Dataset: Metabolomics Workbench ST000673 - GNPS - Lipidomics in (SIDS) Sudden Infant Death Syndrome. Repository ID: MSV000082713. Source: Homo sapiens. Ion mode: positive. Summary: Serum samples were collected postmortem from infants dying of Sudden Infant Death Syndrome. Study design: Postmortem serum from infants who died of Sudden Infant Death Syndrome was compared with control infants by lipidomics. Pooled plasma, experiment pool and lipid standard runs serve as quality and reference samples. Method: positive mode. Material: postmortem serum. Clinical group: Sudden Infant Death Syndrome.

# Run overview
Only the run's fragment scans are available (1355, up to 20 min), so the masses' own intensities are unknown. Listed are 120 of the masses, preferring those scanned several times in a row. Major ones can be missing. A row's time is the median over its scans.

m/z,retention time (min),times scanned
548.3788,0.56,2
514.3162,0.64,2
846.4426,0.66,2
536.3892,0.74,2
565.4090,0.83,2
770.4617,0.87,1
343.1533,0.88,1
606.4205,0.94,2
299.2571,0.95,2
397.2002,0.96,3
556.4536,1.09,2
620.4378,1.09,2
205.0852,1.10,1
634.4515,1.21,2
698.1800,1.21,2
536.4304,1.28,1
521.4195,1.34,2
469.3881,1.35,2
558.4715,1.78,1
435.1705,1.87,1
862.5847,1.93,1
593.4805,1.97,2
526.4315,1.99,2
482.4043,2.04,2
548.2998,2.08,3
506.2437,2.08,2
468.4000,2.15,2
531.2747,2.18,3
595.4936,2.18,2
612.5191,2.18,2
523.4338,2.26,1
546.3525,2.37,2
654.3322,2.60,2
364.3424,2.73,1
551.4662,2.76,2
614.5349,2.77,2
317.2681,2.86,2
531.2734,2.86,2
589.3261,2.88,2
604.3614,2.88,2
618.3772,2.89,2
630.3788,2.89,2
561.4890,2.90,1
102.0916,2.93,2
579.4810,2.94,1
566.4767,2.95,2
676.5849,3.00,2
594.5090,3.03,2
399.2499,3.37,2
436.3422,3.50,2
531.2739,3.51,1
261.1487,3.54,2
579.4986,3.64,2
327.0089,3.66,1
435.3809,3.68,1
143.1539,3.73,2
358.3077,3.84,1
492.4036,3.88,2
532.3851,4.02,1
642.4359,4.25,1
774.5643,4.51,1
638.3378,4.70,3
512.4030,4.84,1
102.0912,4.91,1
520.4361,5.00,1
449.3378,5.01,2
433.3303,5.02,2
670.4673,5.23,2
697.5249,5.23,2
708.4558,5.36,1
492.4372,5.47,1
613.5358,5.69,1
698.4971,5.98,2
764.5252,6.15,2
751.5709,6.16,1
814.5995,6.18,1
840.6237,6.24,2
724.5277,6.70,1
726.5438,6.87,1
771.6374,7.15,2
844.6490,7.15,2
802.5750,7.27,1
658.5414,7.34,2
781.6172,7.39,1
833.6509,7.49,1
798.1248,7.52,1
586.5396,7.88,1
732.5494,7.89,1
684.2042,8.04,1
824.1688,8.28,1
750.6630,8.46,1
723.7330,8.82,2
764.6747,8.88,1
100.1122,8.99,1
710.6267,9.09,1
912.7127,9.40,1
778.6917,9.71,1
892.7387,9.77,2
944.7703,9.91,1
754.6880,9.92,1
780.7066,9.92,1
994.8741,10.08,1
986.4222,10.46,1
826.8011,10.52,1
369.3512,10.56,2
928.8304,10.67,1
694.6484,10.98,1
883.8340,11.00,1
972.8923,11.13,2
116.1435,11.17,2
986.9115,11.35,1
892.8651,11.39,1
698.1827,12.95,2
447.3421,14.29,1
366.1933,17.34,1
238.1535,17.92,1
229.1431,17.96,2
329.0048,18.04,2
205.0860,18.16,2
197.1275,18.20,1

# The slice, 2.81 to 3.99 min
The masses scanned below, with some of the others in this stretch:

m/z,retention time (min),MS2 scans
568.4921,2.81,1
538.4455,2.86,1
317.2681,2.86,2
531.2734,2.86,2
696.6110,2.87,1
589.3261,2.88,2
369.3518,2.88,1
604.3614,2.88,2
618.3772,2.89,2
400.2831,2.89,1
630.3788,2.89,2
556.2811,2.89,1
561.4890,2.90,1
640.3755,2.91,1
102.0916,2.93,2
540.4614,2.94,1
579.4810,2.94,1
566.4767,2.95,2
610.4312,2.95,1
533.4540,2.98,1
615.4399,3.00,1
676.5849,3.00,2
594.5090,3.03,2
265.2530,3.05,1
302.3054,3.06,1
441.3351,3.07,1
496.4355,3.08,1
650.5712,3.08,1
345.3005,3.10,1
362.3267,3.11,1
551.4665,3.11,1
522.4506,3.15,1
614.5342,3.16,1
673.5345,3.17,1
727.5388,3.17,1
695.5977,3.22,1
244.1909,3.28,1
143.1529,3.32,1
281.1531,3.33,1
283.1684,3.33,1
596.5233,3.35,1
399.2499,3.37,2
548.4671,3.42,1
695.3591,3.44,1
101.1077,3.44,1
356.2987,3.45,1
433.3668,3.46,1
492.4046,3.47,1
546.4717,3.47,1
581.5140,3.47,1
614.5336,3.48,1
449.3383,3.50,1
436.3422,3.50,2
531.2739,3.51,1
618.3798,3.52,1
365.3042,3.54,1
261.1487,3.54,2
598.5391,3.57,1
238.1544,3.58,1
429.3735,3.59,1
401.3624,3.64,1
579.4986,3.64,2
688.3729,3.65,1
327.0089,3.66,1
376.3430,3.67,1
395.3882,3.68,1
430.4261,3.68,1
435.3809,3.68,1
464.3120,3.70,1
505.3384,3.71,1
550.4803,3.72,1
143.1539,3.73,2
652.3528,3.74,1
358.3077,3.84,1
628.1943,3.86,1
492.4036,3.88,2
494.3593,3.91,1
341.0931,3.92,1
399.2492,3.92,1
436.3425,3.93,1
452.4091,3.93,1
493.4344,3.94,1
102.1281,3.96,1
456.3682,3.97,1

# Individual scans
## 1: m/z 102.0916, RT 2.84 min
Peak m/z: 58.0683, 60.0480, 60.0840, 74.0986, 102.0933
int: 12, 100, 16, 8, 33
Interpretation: Ion formula probably C5H12NO+.

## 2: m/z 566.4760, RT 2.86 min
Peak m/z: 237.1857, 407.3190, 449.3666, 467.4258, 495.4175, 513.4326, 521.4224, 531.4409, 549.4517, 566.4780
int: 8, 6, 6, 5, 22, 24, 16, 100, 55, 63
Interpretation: Ion formula probably C34H64NO5+.
Assigned peaks:
- m/z 237.1857 C15H25O2+
- m/z 467.4258 C33H55O+
- m/z 513.4326 C34H57O3+ loss of 2 H2O + NH3
- m/z 521.4224 C32H57O5+ loss of C2H7N
- m/z 531.4409 C34H59O4+ loss of H2O + NH3
- m/z 549.4517 C34H61O5+ loss of NH3
- m/z 566.4780 C34H64NO5+ (precursor)

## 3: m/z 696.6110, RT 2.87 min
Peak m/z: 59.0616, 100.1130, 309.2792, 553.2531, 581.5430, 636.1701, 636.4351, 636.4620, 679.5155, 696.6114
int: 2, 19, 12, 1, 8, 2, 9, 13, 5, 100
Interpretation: By mass alone: 100.1130 C6H14N+. No formula scored well. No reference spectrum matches.

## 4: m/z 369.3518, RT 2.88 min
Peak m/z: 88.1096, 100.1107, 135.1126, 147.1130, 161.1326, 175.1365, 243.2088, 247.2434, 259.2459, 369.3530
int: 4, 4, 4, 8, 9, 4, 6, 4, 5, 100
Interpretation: The ion is C27H45+.

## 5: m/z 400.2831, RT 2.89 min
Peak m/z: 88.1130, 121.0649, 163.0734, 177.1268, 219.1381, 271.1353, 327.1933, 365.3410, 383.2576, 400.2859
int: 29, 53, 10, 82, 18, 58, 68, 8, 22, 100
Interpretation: Mass differences fit NH3 to 383.2576. By mass alone: 88.1130 C5H14N+. No formula scored well. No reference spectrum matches.

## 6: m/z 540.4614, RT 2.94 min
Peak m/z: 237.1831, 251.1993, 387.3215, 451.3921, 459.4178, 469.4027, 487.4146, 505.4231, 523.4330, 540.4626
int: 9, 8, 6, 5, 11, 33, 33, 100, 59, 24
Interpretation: Ion formula probably C32H62NO5+. A better scan would help confirm this.
Assigned peaks:
- m/z 451.3921 C32H51O+
- m/z 459.4178 C31H55O2+
- m/z 469.4027 C32H53O2+
- m/z 487.4146 C32H55O3+ loss of 2 H2O + NH3
- m/z 505.4231 C32H57O4+ loss of H2O + NH3
- m/z 540.4626 C32H62NO5+ (precursor)

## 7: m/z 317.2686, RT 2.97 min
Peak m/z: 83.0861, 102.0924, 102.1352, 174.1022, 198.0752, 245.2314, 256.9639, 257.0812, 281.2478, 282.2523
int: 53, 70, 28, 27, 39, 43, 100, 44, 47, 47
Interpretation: C18H37O4+; most likely C18H36O4 as [M+H]+. No structure assigned.

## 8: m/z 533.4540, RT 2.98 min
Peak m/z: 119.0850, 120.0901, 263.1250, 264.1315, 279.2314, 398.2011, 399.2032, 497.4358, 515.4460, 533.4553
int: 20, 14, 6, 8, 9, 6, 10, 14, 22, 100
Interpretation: Mass differences fit H2O to 515.4460, 2 H2O to 497.4358. By mass alone: 119.0850 C9H11+. Formula candidates: C29H61N2O6+ 0.12. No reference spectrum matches.

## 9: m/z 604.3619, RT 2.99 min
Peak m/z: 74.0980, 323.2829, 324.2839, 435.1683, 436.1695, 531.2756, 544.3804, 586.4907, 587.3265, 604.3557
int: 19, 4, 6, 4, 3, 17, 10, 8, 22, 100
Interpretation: No formula scored well. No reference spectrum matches.

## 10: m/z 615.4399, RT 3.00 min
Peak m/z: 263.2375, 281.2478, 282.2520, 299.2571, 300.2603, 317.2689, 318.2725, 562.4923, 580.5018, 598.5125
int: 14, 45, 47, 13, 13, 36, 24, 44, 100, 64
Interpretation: Ion formula probably C36H64KO5+. This ion alone may not settle the call.

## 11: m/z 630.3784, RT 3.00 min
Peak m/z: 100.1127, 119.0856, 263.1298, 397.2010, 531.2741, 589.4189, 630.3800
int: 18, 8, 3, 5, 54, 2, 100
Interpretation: By mass alone: 119.0856 C9H11+, 100.1127 C6H14N+. Formula candidates: C39H52NO6+ 0.30; C32H57NO9P+ 0.11. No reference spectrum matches.

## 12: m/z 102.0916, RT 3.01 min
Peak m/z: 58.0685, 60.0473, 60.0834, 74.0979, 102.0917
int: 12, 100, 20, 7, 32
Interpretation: Ion formula probably C5H12NO+.

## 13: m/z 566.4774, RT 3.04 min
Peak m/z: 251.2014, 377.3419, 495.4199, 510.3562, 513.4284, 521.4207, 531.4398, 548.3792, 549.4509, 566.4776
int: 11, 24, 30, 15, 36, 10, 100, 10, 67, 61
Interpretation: Ion formula probably C34H64NO5+.
Assigned peaks:
- m/z 251.2014 C16H27O2+
- m/z 377.3419 C25H45O2+
- m/z 495.4199 C34H55O2+
- m/z 513.4284 C34H57O3+ loss of 2 H2O + NH3
- m/z 521.4207 C32H57O5+ loss of C2H7N
- m/z 531.4398 C34H59O4+ loss of H2O + NH3
- m/z 549.4509 C34H61O5+ loss of NH3
- m/z 566.4776 C34H64NO5+ (precursor)

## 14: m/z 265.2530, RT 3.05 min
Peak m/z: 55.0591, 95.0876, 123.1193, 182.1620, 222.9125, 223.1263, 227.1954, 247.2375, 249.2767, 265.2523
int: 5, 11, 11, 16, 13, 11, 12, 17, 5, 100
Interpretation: Ion formula probably C18H33O+. This ion alone may not settle the call.

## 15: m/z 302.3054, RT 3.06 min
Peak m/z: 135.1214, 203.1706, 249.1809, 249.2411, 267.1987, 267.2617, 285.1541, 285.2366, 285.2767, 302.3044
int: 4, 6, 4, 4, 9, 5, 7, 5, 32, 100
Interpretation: Ion formula probably C18H40NO2+.

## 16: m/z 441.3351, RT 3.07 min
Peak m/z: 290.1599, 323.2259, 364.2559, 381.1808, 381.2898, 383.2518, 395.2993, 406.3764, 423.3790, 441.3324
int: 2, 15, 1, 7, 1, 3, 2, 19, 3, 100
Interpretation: Ion formula probably C27H46NaO3+. This ion alone may not settle the call.

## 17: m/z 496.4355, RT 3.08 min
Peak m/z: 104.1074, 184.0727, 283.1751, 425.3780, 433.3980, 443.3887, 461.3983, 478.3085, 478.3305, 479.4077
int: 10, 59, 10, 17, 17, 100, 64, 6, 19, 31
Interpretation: Mass differences fit H2O + NH3 to 461.3983. By mass alone: 104.1074 C5H14NO+. No formula scored well. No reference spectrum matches.

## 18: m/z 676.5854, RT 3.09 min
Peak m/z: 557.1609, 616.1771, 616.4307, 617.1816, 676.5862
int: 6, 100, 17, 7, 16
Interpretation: Ion formula probably C38H82N3O2S2+. This ion alone may not settle the call. Much of the strong signal is not assigned to this ion.

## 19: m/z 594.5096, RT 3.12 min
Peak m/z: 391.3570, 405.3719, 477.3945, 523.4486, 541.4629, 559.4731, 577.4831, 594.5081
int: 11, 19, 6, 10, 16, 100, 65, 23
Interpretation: C36H68NO5+; most likely C36H64O5 as [M+NH4]+. No structure assigned.
Assigned peaks:
- m/z 391.3570 C26H47O2+
- m/z 405.3719 C27H49O2+
- m/z 477.3945 C30H53O4+
- m/z 541.4629 C36H61O3+ loss of 2 H2O + NH3
- m/z 559.4731 C36H63O4+ loss of H2O + NH3
- m/z 577.4831 C36H65O5+ loss of NH3
- m/z 594.5081 C36H68NO5+ (precursor)

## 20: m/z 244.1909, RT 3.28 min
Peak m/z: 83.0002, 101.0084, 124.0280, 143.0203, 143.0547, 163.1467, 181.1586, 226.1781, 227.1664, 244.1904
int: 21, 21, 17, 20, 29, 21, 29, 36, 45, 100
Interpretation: The ion is C13H26NO3+.

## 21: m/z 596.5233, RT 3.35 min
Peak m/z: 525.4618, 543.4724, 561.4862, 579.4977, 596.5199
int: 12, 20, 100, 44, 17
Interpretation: Mass differences fit NH3 to 579.4977, H2O + NH3 to 561.4862. No formula scored well. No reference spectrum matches.

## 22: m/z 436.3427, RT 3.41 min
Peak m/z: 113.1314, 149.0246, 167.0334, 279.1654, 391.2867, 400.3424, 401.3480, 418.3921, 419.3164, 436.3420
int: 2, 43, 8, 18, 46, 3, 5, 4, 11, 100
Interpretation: C26H46NO4+; most likely C26H42O4 as [M+NH4]+. No structure assigned.
Assigned peaks:
- m/z 149.0246 C8H5O3+
- m/z 167.0334 C8H7O4+
- m/z 391.2867 C24H39O4+ loss of C2H7N
- m/z 419.3164 C26H43O4+ loss of NH3
- m/z 436.3420 C26H46NO4+ (precursor)

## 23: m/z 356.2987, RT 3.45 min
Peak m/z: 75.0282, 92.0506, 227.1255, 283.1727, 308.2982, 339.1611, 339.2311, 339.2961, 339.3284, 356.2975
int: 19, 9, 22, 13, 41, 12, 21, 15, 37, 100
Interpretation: Ion formula probably C21H42NOS+. A better scan would help confirm this.

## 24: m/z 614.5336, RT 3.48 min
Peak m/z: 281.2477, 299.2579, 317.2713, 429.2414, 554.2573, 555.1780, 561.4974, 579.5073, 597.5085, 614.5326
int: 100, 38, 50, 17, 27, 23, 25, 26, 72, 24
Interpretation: Mass differences fit NH3 to 597.5085. Formula candidates: C36H72NO6+ 0.79. If right, neutral C36H68O6, [M+NH4]+. If C36H72NO6+: peaks explained: 597.5085 C36H69O6+, 299.2579 C18H35O3+, 281.2477 C18H33O2+. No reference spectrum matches.

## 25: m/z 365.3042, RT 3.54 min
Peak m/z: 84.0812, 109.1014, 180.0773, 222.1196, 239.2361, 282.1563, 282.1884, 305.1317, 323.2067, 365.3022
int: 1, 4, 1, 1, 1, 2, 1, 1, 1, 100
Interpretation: By mass alone: 109.1014 C8H13+, 84.0812 C5H10N+. No formula scored well. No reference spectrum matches.

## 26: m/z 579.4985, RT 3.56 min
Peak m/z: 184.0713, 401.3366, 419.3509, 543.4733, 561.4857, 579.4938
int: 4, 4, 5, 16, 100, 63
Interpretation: Ion formula probably C36H67O5+. This ion alone may not settle the call.
Assigned peaks:
- m/z 419.3509 C27H47O3+
- m/z 561.4857 C36H65O4+ loss of H2O
- m/z 579.4938 C36H67O5+ (precursor)

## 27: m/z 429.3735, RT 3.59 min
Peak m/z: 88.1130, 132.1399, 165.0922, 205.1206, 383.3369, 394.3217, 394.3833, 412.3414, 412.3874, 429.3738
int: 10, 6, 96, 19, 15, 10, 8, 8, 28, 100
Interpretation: Ion formula probably C29H49O2+.
Assigned peaks:
- m/z 165.0922 C10H13O2+
- m/z 429.3738 C29H49O2+ (precursor)

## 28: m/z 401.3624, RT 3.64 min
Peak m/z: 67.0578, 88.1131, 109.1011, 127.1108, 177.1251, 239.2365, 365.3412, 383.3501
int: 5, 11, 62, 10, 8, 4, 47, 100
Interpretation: Mass differences fit 2 H2O to 365.3412. By mass alone: 109.1011 C8H13+, 88.1131 C5H14N+. No formula scored well. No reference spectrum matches.

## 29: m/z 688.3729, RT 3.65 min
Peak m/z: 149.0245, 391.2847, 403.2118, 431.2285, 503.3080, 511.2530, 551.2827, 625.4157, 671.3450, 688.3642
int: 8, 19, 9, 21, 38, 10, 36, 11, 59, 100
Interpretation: Mass differences fit NH3 to 671.3450. No formula scored well. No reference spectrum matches.

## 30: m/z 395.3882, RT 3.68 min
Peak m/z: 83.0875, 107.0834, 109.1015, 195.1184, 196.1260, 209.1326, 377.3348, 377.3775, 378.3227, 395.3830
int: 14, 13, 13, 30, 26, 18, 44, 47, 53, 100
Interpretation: Ion formula probably C26H51O2+.

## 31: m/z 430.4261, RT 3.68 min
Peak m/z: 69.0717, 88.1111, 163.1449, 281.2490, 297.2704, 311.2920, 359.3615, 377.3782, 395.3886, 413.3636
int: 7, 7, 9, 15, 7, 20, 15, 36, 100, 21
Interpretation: Ion formula probably C26H56NO3+.
Assigned peaks:
- m/z 377.3782 C26H49O+ loss of 2 H2O + NH3
- m/z 395.3886 C26H51O2+ loss of H2O + NH3

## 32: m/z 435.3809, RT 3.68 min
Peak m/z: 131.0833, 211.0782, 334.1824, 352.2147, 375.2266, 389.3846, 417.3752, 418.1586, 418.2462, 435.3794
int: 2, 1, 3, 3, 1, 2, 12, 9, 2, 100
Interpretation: Ion formula probably C26H52NaO3+. This ion alone may not settle the call.

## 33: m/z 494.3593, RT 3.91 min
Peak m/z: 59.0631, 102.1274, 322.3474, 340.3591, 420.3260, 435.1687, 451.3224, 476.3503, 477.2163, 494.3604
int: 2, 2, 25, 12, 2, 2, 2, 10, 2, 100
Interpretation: Probably LPE O-20:1, C25H52NO6P, as [M+H]+.
Assigned peaks:
- m/z 102.1274 C6H16N+
- m/z 322.3474 C22H44N+
- m/z 340.3591 C22H46NO+
- m/z 420.3260 C22H47NO4P+ loss of C3H6O2
- m/z 476.3503 C25H51NO5P+ loss of H2O
- m/z 494.3604 C25H53NO6P+ (precursor)

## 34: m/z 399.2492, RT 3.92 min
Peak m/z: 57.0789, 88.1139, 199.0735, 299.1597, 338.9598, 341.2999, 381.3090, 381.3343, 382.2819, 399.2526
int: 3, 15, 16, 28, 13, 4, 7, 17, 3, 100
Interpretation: Ion formula probably C18H40O7P+. This spectrum alone may not be enough to confirm it.

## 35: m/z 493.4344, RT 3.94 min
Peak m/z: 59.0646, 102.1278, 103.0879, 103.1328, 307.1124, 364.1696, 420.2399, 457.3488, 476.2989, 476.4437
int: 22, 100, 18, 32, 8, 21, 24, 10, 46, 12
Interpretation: Ion formula probably C30H57N2O3+. This ion alone may not settle the call.

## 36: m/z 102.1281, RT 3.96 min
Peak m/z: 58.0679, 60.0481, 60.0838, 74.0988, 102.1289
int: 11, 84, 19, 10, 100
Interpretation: Ion formula probably C6H16N+.

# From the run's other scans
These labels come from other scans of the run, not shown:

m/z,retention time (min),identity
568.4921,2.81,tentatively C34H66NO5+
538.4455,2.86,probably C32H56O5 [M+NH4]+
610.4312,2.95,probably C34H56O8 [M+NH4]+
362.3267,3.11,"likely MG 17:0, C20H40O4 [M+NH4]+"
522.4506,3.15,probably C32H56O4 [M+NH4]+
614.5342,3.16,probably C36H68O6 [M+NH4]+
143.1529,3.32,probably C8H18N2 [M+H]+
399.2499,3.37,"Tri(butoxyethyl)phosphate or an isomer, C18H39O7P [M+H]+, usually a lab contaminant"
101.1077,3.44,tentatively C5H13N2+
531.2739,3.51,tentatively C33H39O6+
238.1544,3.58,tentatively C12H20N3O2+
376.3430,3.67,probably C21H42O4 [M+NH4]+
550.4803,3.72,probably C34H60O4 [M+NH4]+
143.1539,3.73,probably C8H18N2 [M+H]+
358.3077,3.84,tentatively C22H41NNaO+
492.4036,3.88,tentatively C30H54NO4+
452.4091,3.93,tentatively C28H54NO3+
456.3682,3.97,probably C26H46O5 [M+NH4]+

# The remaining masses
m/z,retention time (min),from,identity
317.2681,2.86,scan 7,probably C18H36O4 [M+H]+
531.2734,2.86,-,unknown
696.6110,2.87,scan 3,unknown
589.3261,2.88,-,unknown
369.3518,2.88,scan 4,probably C27H45+
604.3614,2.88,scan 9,unknown
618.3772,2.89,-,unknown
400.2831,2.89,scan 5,unknown
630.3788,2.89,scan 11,unknown
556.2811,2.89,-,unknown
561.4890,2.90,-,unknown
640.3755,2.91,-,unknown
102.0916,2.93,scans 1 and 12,tentatively C5H12NO+
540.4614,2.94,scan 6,tentatively C32H62NO5+
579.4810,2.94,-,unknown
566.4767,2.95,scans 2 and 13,tentatively C34H64NO5+
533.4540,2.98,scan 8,unknown
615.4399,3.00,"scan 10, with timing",probably [M+K]+ of the molecule that gives 594.5090 (C36H64O5)
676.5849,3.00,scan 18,tentatively C38H82N3O2S2+ (the spectrum may be mixed)
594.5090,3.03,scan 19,probably C36H64O5 [M+NH4]+
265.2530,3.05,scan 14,tentatively C18H33O+
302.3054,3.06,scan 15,tentatively C18H40NO2+
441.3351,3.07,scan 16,tentatively C27H46NaO3+
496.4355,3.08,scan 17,unknown
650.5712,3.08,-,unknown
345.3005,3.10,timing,probably [M+H]+ of the molecule that gives 362.3267 (likely MG 17:0)
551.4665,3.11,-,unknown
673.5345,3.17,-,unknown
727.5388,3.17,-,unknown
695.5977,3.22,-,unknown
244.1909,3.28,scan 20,probably C13H26NO3+
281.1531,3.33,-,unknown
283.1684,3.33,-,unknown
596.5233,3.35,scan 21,unknown
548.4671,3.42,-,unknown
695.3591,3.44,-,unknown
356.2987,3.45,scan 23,tentatively C21H42NOS+
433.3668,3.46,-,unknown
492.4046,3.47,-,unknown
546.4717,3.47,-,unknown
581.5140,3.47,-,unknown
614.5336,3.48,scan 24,unknown
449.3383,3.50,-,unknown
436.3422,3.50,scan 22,probably C26H42O4 [M+NH4]+
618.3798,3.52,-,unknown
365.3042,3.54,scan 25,unknown
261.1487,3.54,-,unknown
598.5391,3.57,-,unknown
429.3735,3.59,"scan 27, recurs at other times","tentatively C29H49O2+ (perhaps background, or a peak's tail)"
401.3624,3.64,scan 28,unknown
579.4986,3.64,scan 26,tentatively C36H67O5+
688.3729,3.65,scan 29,unknown
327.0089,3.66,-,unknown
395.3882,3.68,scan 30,tentatively C26H51O2+
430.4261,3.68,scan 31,tentatively C26H56NO3+
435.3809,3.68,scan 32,tentatively C26H52NaO3+
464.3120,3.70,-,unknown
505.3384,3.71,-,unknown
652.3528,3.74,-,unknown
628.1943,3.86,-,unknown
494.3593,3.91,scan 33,"likely LPE O-20:1, C25H52NO6P [M+H]+"
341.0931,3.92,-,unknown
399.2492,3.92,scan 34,tentatively C18H40O7P+
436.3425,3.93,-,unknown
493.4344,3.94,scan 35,tentatively C30H57N2O3+
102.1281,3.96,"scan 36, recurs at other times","tentatively C6H16N+ (perhaps background, or a peak's tail)"

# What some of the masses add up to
- At 3.03 min, 2 masses probably come from one molecule, C36H64O5: 594.5090 [M+NH4]+ and 615.4399 [M+K]+.
- At 3.11 min, 2 masses probably come from one molecule, likely MG 17:0 (C20H40O4): 362.3267 [M+NH4]+ and 345.3005 [M+H]+.